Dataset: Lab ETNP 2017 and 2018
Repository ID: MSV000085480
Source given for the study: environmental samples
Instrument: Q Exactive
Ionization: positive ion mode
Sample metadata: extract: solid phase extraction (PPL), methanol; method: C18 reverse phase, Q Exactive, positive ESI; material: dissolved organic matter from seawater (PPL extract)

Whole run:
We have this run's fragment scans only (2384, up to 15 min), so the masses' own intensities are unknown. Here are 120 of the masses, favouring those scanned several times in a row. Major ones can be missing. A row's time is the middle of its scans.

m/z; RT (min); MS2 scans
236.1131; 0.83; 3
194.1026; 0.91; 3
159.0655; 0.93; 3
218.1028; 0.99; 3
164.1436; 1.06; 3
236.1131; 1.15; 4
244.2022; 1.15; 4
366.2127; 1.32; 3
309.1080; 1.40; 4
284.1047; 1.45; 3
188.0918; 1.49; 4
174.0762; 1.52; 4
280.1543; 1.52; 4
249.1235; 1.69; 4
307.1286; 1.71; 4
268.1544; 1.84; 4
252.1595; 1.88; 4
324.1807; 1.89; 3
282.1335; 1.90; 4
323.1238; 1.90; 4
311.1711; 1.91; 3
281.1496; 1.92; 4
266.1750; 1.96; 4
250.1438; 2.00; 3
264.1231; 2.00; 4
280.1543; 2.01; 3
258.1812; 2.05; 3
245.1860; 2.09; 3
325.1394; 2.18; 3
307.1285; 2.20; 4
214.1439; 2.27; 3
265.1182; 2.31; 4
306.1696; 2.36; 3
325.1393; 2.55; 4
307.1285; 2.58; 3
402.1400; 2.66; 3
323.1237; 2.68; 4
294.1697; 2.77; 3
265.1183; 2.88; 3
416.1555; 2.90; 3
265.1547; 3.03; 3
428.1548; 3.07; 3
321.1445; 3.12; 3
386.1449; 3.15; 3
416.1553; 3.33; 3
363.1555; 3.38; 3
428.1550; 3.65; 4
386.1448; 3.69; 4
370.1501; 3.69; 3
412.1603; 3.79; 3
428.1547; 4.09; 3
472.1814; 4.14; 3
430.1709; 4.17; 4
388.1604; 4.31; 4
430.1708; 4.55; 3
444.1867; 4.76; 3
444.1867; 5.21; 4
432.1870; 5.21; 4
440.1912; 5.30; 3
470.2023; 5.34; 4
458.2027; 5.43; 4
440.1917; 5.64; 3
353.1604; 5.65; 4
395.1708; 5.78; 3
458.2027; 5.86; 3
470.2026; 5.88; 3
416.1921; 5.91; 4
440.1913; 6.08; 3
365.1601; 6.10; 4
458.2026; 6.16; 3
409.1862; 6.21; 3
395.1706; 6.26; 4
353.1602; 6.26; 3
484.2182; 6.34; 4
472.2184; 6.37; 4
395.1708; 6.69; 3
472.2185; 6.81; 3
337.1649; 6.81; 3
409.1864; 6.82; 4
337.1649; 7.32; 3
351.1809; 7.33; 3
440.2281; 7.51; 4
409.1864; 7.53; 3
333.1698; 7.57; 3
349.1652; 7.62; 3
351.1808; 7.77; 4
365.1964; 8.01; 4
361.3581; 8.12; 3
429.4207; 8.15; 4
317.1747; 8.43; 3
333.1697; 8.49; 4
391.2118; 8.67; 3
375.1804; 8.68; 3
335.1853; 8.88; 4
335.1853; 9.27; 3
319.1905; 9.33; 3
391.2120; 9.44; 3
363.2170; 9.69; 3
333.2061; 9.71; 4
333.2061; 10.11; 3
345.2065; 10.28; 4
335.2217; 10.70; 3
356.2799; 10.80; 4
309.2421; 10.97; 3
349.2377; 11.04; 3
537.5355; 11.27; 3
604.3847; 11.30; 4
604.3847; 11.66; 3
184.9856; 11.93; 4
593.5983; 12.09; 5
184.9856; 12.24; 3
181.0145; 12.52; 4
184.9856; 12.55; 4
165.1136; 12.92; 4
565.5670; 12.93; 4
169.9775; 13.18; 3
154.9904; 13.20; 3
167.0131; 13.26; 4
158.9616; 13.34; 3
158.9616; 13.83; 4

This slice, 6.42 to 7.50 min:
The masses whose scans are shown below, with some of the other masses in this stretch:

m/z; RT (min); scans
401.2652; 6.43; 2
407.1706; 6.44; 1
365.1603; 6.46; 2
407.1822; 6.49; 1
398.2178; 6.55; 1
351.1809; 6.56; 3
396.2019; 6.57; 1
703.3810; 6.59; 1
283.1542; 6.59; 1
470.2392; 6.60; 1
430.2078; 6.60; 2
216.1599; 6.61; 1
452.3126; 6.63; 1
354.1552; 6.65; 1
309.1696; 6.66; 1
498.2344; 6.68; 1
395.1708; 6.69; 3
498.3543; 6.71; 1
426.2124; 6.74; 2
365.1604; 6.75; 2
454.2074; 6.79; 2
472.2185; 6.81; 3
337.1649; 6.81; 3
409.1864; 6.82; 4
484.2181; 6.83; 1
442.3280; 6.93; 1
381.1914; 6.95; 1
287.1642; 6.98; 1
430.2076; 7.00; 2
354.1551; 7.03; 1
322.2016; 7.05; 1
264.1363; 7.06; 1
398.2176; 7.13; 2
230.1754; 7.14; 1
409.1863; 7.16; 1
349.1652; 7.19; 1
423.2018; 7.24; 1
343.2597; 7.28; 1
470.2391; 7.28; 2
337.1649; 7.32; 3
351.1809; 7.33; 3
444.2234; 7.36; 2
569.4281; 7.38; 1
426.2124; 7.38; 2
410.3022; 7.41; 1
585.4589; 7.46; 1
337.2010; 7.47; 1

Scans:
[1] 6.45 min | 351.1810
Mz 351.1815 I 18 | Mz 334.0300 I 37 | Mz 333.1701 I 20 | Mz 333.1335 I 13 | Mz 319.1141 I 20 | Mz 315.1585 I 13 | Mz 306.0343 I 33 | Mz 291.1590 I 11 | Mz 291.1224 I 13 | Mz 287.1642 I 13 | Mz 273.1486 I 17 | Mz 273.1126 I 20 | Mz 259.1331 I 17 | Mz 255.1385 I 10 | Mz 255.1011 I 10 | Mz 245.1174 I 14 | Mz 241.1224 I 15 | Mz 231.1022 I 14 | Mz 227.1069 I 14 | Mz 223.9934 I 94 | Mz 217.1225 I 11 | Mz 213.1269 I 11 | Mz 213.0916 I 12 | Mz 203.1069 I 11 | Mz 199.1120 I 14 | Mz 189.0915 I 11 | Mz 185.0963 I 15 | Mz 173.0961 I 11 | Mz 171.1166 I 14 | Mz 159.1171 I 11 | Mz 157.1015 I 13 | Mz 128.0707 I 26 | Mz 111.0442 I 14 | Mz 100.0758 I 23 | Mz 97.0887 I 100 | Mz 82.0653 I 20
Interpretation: The ion is C19H27O6+. This scan alone may not settle the call.

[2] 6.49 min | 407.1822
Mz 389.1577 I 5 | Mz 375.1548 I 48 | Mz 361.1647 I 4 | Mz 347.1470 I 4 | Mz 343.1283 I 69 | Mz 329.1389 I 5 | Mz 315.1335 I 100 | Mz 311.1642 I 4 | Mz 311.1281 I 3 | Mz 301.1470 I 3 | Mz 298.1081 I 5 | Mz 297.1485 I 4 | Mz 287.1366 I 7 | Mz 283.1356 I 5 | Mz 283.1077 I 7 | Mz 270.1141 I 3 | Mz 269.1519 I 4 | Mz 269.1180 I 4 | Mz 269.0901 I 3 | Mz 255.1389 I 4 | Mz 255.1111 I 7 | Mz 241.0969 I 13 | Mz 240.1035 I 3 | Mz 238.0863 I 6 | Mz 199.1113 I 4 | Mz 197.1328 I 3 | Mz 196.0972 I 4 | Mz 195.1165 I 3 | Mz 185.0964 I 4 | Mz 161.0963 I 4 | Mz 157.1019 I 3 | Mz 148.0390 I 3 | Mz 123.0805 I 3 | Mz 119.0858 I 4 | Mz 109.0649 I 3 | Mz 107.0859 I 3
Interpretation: Mass differences fit CH4O to 375.1548. Tentative formulas, best first: C20H27N2O7+, score 0.10.

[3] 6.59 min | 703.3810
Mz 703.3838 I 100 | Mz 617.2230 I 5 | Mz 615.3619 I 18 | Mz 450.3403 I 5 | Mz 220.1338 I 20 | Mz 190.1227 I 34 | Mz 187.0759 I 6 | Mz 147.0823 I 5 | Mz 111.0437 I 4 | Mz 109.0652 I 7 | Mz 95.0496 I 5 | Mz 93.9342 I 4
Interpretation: Fragments with one fitting formula: 109.0652 C7H9O+, 95.0496 C6H7O+.

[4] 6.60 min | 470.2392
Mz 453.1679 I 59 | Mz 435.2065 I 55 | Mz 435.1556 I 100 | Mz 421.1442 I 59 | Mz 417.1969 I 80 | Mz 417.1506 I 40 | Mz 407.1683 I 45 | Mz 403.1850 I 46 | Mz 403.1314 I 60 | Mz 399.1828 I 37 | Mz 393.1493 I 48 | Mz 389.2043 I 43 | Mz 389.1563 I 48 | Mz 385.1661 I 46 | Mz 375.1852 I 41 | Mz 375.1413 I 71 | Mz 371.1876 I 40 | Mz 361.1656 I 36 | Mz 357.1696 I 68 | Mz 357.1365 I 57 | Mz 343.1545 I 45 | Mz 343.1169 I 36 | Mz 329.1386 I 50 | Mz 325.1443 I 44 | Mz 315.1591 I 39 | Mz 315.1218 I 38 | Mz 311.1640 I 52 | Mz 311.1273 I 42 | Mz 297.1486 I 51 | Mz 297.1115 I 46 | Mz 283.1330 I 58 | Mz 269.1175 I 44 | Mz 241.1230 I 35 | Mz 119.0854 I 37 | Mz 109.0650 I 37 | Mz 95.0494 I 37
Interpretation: The ion is C23H36NO9+.

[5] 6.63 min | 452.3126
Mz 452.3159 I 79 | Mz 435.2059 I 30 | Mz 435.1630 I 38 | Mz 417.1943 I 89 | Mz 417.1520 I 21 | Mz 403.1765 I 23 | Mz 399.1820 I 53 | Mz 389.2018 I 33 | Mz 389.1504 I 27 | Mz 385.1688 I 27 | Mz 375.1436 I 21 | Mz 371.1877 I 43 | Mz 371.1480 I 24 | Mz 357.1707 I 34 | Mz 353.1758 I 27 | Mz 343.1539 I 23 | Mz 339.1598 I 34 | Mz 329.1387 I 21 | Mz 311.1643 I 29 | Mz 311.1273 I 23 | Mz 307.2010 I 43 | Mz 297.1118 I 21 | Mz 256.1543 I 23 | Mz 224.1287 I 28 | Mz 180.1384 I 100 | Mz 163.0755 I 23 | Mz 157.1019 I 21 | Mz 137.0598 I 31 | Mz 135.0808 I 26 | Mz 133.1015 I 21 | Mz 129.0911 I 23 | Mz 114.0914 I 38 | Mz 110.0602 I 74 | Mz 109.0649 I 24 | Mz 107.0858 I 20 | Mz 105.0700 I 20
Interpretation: Fragments with one fitting formula: 157.1019 C12H13+, 135.0808 C9H11O+, 133.1015 C10H13+, 129.0911 C7H13O2+, 114.0914 C6H12NO+, 110.0602 C6H8NO+, 109.0649 C7H9O+, 107.0858 C8H11+, 105.0700 C8H9+.

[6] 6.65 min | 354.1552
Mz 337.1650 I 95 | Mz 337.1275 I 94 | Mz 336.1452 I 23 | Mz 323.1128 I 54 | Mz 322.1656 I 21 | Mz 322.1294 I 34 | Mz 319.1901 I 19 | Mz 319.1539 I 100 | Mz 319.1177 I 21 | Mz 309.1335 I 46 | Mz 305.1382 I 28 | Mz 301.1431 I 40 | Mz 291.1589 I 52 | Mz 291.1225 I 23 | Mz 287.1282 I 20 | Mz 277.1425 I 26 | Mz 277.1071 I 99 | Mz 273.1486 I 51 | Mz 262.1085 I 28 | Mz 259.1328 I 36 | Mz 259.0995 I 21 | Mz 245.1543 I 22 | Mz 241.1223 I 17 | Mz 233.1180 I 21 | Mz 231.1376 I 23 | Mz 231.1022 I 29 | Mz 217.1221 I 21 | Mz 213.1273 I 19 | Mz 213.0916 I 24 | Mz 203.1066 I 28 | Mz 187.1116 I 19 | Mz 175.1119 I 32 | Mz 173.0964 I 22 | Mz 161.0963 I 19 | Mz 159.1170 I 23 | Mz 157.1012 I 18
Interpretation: The ion is C17H24NO7+. Estimated probability 0.98.
Assigned peaks:
  157.1012 C12H13+
  159.1170 C12H15+
  161.0963 C11H13O+
  173.0964 C12H13O+
  175.1119 C12H15O+
  187.1116 C13H15O+
  203.1066 C13H15O2+
  213.0916 C14H13O2+
  213.1273 C15H17O+
  217.1221 C14H17O2+
  231.1022 C14H15O3+
  231.1376 C15H19O2+
  233.1180 C14H17O3+
  241.1223 C16H17O2+
  245.1543 C16H21O2+
  259.1328 C16H19O3+
  262.1085 C14H16NO4+
  277.1071 C15H17O5+
  277.1425 C16H21O4+
  291.1225 C16H19O5+
  309.1335 C16H21O6+
  319.1177 C17H19O6+
  322.1294 C16H20NO6+
  323.1128 C16H19O7+
  336.1452 C17H22NO6+
  337.1275 C17H21O7+

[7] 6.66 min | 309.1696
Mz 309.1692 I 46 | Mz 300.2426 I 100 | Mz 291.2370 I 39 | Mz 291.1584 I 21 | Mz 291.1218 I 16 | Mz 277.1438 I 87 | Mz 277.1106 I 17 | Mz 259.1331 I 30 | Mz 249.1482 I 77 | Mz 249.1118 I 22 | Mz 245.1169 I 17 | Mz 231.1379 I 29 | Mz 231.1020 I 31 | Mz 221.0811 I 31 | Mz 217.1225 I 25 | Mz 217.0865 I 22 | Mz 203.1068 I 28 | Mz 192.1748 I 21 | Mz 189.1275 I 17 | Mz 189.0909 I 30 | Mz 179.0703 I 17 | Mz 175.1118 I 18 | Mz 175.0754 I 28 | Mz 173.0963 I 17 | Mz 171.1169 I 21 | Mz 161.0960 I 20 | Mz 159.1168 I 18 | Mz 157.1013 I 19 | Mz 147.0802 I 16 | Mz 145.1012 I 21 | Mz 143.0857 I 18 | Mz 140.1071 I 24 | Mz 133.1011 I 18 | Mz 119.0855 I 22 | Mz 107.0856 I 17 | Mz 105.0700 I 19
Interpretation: The ion is C17H25O5+. Estimated probability 0.99.
Assigned peaks:
  105.0700 C8H9+
  107.0856 C8H11+
  119.0855 C9H11+
  133.1011 C10H13+
  143.0857 C11H11+
  145.1012 C11H13+
  147.0802 C10H11O+
  157.1013 C12H13+
  159.1168 C12H15+
  161.0960 C11H13O+
  171.1169 C13H15+
  173.0963 C12H13O+
  175.0754 C11H11O2+
  175.1118 C12H15O+
  179.0703 C10H11O3+
  189.0909 C12H13O2+
  189.1275 C13H17O+
  203.1068 C13H15O2+
  217.1225 C14H17O2+
  221.0811 C12H13O4+
  231.1020 C14H15O3+
  231.1379 C15H19O2+
  245.1169 C15H17O3+
  249.1118 C14H17O4+
  249.1482 C15H21O3+
  259.1331 C16H19O3+
  277.1438 C16H21O4+
  291.1584 C17H23O4+
  309.1692 precursor

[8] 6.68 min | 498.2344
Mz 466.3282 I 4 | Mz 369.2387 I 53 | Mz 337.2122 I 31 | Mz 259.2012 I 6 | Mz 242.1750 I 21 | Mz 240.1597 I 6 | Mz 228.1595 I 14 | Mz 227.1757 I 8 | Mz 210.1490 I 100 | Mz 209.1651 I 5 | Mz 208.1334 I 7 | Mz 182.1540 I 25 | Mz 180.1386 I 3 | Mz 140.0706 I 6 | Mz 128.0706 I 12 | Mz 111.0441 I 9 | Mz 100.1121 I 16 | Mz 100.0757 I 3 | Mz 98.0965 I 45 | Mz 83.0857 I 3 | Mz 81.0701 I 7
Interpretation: Tentative composition C24H36NO10+. This scan alone may not settle the call. Estimated probability 0.80.
Assigned peaks:
  81.0701 C6H9+
  111.0441 C6H7O2+
  182.1540 C11H20NO+
  208.1334 C12H18NO2+
  210.1490 C12H20NO2+
  228.1595 C12H22NO3+
  240.1597 C13H22NO3+
  242.1750 C13H24NO3+

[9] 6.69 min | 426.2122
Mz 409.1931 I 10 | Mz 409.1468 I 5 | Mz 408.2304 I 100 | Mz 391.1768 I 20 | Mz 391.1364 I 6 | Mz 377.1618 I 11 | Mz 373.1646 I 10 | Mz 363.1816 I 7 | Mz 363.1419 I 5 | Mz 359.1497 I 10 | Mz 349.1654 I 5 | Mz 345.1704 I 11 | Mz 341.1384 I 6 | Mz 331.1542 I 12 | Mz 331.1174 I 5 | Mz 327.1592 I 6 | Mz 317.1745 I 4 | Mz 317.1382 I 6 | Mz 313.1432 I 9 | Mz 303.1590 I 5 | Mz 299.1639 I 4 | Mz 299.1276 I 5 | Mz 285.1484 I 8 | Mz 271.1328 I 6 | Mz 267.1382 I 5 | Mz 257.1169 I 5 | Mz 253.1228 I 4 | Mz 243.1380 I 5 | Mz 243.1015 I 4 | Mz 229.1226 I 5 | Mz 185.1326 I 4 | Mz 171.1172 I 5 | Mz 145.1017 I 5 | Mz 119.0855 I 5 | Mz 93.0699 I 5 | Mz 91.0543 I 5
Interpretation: Likely formula C21H28O8 ([M+NH4]+, ion C21H32NO8+). Much of the strong signal is not assigned to this ion.

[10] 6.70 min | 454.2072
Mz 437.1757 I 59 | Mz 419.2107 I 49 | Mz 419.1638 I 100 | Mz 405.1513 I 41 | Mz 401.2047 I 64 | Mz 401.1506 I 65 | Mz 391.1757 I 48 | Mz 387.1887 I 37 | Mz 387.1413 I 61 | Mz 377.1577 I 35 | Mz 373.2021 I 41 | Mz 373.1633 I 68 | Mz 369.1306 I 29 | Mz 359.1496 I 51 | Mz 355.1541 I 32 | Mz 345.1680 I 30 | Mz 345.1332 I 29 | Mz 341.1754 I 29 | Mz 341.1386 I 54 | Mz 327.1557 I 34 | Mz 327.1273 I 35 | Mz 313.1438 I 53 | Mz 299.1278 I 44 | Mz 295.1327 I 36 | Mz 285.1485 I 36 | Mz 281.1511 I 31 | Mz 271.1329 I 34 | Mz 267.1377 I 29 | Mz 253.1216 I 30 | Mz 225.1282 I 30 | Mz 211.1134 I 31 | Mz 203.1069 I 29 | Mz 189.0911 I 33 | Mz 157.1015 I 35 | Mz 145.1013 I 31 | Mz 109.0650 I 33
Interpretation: The ion is C22H32NO9+. Estimated probability 1.00.
Assigned peaks:
  109.0650 C7H9O+
  145.1013 C11H13+
  157.1015 C12H13+
  189.0911 C12H13O2+
  203.1069 C13H15O2+
  225.1282 C16H17O+
  271.1329 C17H19O3+
  285.1485 C18H21O3+
  295.1327 C19H19O3+
  313.1438 C19H21O4+
  341.1386 C20H21O5+
  341.1754 C21H25O4+
  345.1332 C19H21O6+
  355.1541 C21H23O5+
  359.1496 C20H23O6+
  373.1633 C21H25O6+
  387.1887 C18H29NO8+•
  391.1757 C21H27O7+
  401.2047 C19H31NO8+•

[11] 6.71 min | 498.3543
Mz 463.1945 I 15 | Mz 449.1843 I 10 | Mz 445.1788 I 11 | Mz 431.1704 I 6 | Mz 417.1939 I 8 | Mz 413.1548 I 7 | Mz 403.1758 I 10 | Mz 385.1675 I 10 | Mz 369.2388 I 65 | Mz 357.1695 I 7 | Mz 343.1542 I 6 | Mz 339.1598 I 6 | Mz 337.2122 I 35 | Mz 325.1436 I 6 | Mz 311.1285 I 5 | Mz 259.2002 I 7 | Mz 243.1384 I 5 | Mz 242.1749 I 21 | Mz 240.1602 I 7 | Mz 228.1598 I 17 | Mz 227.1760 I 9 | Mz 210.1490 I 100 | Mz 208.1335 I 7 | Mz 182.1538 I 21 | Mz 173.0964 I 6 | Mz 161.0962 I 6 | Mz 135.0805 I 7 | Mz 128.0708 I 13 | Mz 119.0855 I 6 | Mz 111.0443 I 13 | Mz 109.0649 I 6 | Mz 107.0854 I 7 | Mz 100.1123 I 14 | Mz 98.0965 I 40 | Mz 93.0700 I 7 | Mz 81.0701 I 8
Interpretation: Likely formula C26H47N3O6 ([M+H]+, ion C26H48N3O6+). Estimated probability 0.71.
Assigned peaks:
  81.0701 C6H9+
  93.0700 C7H9+
  98.0965 C6H12N+
  100.1123 C6H14N+
  107.0854 C8H11+
  109.0649 C7H9O+
  111.0443 C6H7O2+
  119.0855 C9H11+
  128.0708 C6H10NO2+
  135.0805 C9H11O+
  161.0962 C11H13O+
  173.0964 C12H13O+
  182.1538 C11H20NO+
  208.1335 C12H18NO2+
  210.1490 C12H20NO2+
  227.1760 C12H23N2O2+
  228.1598 C12H22NO3+
  240.1602 C13H22NO3+
  242.1749 C13H24NO3+
  243.1384 C16H19O2+
  337.2122 C18H29N2O4+
  369.2388 C19H33N2O5+

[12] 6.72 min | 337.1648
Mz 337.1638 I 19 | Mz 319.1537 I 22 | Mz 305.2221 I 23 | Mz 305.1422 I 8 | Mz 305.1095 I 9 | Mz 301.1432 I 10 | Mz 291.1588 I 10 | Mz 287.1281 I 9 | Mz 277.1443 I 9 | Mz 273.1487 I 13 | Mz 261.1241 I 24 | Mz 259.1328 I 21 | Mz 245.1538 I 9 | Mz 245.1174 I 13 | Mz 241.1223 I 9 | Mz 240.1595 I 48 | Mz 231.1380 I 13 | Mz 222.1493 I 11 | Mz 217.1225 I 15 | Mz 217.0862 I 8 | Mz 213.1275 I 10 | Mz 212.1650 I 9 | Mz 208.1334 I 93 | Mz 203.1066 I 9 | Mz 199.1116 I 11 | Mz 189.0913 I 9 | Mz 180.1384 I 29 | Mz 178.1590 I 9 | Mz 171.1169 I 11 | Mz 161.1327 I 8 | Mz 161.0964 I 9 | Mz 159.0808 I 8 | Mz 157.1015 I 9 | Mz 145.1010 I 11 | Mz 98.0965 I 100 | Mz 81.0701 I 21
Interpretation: Likely formula C18H24O6 ([M+H]+, ion C18H25O6+). Much of the strong signal is not assigned to this ion.

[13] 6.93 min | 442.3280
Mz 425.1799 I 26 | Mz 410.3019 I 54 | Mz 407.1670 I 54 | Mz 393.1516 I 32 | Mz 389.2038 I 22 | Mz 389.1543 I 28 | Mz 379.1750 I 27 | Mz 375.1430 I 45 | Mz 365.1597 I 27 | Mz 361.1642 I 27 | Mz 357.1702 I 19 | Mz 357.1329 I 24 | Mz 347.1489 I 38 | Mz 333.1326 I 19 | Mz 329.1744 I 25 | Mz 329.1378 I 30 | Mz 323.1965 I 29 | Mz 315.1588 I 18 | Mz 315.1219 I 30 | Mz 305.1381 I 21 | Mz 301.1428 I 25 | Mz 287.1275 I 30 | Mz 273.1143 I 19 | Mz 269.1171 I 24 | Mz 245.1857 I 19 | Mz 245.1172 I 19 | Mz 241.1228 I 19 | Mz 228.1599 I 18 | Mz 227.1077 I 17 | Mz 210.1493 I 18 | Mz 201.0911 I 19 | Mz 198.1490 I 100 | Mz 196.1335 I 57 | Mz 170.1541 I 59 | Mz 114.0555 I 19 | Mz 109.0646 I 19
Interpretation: Tentative composition C23H44N3O5+.

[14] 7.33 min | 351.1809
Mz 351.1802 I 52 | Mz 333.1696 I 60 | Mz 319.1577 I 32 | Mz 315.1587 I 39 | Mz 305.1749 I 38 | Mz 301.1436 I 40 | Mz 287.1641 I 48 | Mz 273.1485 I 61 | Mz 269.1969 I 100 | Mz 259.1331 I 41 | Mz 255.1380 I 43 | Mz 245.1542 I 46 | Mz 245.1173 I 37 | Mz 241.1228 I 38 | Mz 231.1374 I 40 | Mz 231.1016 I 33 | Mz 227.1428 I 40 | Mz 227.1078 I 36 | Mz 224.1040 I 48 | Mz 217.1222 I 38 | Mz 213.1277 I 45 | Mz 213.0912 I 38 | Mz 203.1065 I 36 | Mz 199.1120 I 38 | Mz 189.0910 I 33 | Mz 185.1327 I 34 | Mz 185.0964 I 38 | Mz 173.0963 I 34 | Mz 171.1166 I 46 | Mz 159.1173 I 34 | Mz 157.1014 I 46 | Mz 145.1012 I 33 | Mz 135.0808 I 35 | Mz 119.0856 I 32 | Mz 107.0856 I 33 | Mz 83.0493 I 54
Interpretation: The ion is C19H27O6+. Estimated probability 0.99.
Assigned peaks:
  83.0493 C5H7O+
  107.0856 C8H11+
  119.0856 C9H11+
  135.0808 C9H11O+
  145.1012 C11H13+
  157.1014 C12H13+
  159.1173 C12H15+
  171.1166 C13H15+
  173.0963 C12H13O+
  185.0964 C13H13O+
  185.1327 C14H17+
  189.0910 C12H13O2+
  199.1120 C14H15O+
  203.1065 C13H15O2+
  213.1277 C15H17O+
  217.1222 C14H17O2+
  224.1040 C12H16O4+•
  227.1428 C16H19O+
  231.1016 C14H15O3+
  231.1374 C15H19O2+
  241.1228 C16H17O2+
  245.1173 C15H17O3+
  245.1542 C16H21O2+
  255.1380 C17H19O2+
  259.1331 C16H19O3+
  273.1485 C17H21O3+
  287.1641 C18H23O3+
  301.1436 C18H21O4+
  305.1749 C18H25O4+
  315.1587 C19H23O4+
  333.1696 C19H25O5+
  351.1802 precursor

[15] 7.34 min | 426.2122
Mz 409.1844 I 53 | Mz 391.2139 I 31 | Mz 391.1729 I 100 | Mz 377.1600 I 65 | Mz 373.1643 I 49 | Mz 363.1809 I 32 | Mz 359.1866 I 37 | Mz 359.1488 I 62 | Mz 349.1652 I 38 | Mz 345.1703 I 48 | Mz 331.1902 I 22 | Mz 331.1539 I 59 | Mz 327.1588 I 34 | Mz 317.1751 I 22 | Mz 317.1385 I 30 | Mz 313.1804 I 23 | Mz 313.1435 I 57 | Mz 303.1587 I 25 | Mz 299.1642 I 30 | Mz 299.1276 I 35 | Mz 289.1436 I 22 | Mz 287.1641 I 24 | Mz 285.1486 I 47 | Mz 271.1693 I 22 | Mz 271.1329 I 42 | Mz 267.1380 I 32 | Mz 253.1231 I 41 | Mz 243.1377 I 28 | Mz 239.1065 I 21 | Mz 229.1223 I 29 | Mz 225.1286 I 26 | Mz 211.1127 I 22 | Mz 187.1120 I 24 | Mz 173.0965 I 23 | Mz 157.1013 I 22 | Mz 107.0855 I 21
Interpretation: Likely formula C21H28O8 ([M+NH4]+, ion C21H32NO8+). Estimated probability 0.94.
Assigned peaks:
  107.0855 C8H11+
  157.1013 C12H13+
  173.0965 C12H13O+
  187.1120 C13H15O+
  211.1127 C15H15O+
  229.1223 C15H17O2+
  243.1377 C16H19O2+
  267.1380 C18H19O2+
  271.1693 C18H23O2+
  285.1486 C18H21O3+
  287.1641 C18H23O3+
  289.1436 C17H21O4+
  299.1276 C18H19O4+
  299.1642 C19H23O3+
  303.1587 C18H23O4+
  313.1435 C19H21O4+
  313.1804 C20H25O3+
  317.1385 C18H21O5+
  317.1751 C19H25O4+
  327.1588 C20H23O4+
  331.1539 C19H23O5+
  331.1902 C20H27O4+
  345.1703 C20H25O5+
  349.1652 C19H25O6+
  359.1488 C20H23O6+
  363.1809 C20H27O6+
  373.1643 C21H25O6+
  377.1600 C20H25O7+
  409.1844 C21H29O8+

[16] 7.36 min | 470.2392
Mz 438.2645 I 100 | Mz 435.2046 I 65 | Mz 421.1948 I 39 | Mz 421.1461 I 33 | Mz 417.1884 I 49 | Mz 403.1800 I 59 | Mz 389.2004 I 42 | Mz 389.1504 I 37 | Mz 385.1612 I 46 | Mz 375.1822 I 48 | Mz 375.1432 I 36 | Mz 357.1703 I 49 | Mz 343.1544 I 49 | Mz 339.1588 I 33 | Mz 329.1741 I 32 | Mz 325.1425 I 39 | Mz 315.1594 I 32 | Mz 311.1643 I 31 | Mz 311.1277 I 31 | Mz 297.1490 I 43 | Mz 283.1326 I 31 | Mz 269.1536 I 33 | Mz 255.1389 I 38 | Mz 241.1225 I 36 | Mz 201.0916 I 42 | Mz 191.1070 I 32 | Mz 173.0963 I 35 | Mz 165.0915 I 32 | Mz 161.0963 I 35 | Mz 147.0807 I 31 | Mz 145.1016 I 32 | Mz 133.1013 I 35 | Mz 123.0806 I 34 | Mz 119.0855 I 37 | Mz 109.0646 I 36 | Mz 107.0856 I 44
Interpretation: Likely formula C23H32O9 ([M+NH4]+, ion C23H36NO9+). This scan alone may not settle the call. Estimated probability 0.92.
Assigned peaks:
  107.0856 C8H11+
  109.0646 C7H9O+
  119.0855 C9H11+
  123.0806 C8H11O+
  133.1013 C10H13+
  145.1016 C11H13+
  147.0807 C10H11O+
  161.0963 C11H13O+
  165.0915 C10H13O2+
  173.0963 C12H13O+
  191.1070 C12H15O2+
  201.0916 C13H13O2+
  241.1225 C16H17O2+
  255.1389 C17H19O2+
  311.1643 C20H23O3+
  325.1425 C20H21O4+
  329.1741 C20H25O4+
  339.1588 C21H23O4+
  343.1544 C20H23O5+
  357.1703 C21H25O5+
  375.1432 C20H23O7+

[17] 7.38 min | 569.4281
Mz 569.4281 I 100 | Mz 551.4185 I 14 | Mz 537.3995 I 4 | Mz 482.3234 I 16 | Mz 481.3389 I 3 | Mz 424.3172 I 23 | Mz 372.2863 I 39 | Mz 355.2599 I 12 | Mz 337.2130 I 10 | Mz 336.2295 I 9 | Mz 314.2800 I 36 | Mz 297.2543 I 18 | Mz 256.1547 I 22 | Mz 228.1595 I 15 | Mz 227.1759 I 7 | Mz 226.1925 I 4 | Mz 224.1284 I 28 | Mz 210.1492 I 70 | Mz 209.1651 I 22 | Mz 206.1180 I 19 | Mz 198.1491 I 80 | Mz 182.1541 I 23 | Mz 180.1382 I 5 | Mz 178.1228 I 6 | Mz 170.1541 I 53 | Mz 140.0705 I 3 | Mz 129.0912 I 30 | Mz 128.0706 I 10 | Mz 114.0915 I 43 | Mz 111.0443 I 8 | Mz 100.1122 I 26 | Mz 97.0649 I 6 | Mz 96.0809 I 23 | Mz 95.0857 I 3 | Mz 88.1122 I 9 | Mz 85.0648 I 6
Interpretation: Likely formula C30H56N4O6 ([M+H]+, ion C30H57N4O6+). Estimated probability 0.99. Likely class: Fatty Acyls.
Assigned peaks:
  85.0648 C5H9O+
  88.1122 C5H14N+
  95.0857 C7H11+
  96.0809 C6H10N+
  97.0649 C6H9O+
  100.1122 C6H14N+
  111.0443 C6H7O2+
  114.0915 C6H12NO+
  128.0706 C6H10NO2+
  129.0912 C7H13O2+
  140.0705 C7H10NO2+
  170.1541 C10H20NO+
  178.1228 C11H16NO+
  180.1382 C11H18NO+
  182.1541 C11H20NO+
  198.1491 C11H20NO2+
  206.1180 C12H16NO2+
  209.1651 C12H21N2O+
  210.1492 C12H20NO2+
  224.1284 C12H18NO3+
  227.1759 C12H23N2O2+
  228.1595 C12H22NO3+
  256.1547 C13H22NO4+
  297.2543 C17H33N2O2+
  314.2800 C17H36N3O2+
  337.2130 C18H29N2O4+
  355.2599 C19H35N2O4+
  372.2863 C19H38N3O4+
  424.3172 C23H42N3O4+
  481.3389 C25H45N4O5+
  482.3234 C25H44N3O6+
  537.3995 C29H53N4O5+
  551.4185 C30H55N4O5+
  569.4281 precursor

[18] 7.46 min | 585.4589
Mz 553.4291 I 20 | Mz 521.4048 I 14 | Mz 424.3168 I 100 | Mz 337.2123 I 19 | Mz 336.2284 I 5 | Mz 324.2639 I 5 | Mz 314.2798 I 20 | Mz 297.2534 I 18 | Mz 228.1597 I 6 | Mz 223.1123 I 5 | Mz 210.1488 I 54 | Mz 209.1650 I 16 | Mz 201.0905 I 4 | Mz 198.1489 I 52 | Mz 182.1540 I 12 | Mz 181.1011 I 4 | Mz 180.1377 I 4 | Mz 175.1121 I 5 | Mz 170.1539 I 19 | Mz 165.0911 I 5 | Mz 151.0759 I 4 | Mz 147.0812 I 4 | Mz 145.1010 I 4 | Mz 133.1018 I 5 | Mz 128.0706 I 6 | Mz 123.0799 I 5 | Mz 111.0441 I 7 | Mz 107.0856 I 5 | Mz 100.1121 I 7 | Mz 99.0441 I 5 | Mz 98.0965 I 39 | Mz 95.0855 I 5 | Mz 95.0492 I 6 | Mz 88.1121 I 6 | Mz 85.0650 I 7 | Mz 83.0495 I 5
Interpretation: Tentative formulas, best first: C31H61N4O6+, score 0.57. If C31H61N4O6+: fragments: 521.4048 C29H53N4O4+, 424.3168 C23H42N3O4+, 324.2639 C18H34N3O2+, 314.2798 C17H36N3O2+, 297.2534 C17H33N2O2+, 228.1597 C12H22NO3+, 223.1123 C16H15O+, 210.1488 C12H20NO2+, 209.1650 C12H21N2O+, 201.0905 C13H13O2+, 198.1489 C11H20NO2+, 182.1540 C11H20NO+, 181.1011 C14H13+, 175.1121 C12H15O+, 170.1539 C10H20NO+, 165.0911 C10H13O2+, 151.0759 C9H11O2+, 145.1010 C11H13+, 133.1018 C10H13+, 128.0706 C6H10NO2+, 123.0799 C8H11O+, 111.0441 C6H7O2+, 107.0856 C8H11+, 100.1121 C6H14N+, 99.0441 C5H7O2+, 98.0965 C6H12N+, 95.0855 C7H11+, 95.0492 C6H7O+, 88.1121 C5H14N+, 85.0650 C5H9O+, 83.0495 C5H7O+.

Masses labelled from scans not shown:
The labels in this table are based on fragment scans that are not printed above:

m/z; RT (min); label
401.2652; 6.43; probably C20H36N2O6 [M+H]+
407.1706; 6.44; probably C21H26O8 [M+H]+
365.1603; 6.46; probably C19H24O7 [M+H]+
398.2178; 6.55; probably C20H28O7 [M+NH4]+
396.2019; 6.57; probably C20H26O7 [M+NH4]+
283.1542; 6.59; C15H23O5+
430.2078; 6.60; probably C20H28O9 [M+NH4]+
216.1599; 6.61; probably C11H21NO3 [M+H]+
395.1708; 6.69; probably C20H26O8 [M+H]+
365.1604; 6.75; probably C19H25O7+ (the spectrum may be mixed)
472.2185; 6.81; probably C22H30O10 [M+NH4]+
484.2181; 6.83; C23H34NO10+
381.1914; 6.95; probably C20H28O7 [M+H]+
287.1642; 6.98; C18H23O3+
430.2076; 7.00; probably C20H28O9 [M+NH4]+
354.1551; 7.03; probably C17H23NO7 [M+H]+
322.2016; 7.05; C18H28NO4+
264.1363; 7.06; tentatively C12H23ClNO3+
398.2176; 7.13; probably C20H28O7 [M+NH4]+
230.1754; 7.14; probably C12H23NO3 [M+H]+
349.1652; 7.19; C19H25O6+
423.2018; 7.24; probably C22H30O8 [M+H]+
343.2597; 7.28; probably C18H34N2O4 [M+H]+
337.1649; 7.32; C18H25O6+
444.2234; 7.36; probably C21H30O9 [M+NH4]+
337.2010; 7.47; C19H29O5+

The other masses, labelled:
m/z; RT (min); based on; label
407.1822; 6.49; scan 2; unassigned
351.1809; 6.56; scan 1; probably C19H27O6+
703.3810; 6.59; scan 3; unassigned
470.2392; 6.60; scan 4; probably C23H36NO9+
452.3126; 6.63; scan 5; unassigned
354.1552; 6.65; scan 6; C17H24NO7+
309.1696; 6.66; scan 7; C17H25O5+
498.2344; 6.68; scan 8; tentatively C24H36NO10+
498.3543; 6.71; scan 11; probably C26H47N3O6 [M+H]+
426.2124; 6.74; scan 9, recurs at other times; probably C21H28O8 [M+NH4]+ (the spectrum may be mixed) (perhaps background, or a peak's tail)
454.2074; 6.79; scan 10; C22H32NO9+
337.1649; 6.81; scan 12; probably C18H24O6 [M+H]+ (the spectrum may be mixed)
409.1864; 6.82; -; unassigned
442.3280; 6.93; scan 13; tentatively C23H44N3O5+
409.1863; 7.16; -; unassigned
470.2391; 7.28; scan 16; probably C23H32O9 [M+NH4]+
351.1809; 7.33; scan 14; C19H27O6+
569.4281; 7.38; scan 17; probably C30H56N4O6 [M+H]+
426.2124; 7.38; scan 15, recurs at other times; probably C21H28O8 [M+NH4]+ (perhaps background, or a peak's tail)
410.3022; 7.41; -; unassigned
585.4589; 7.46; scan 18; unassigned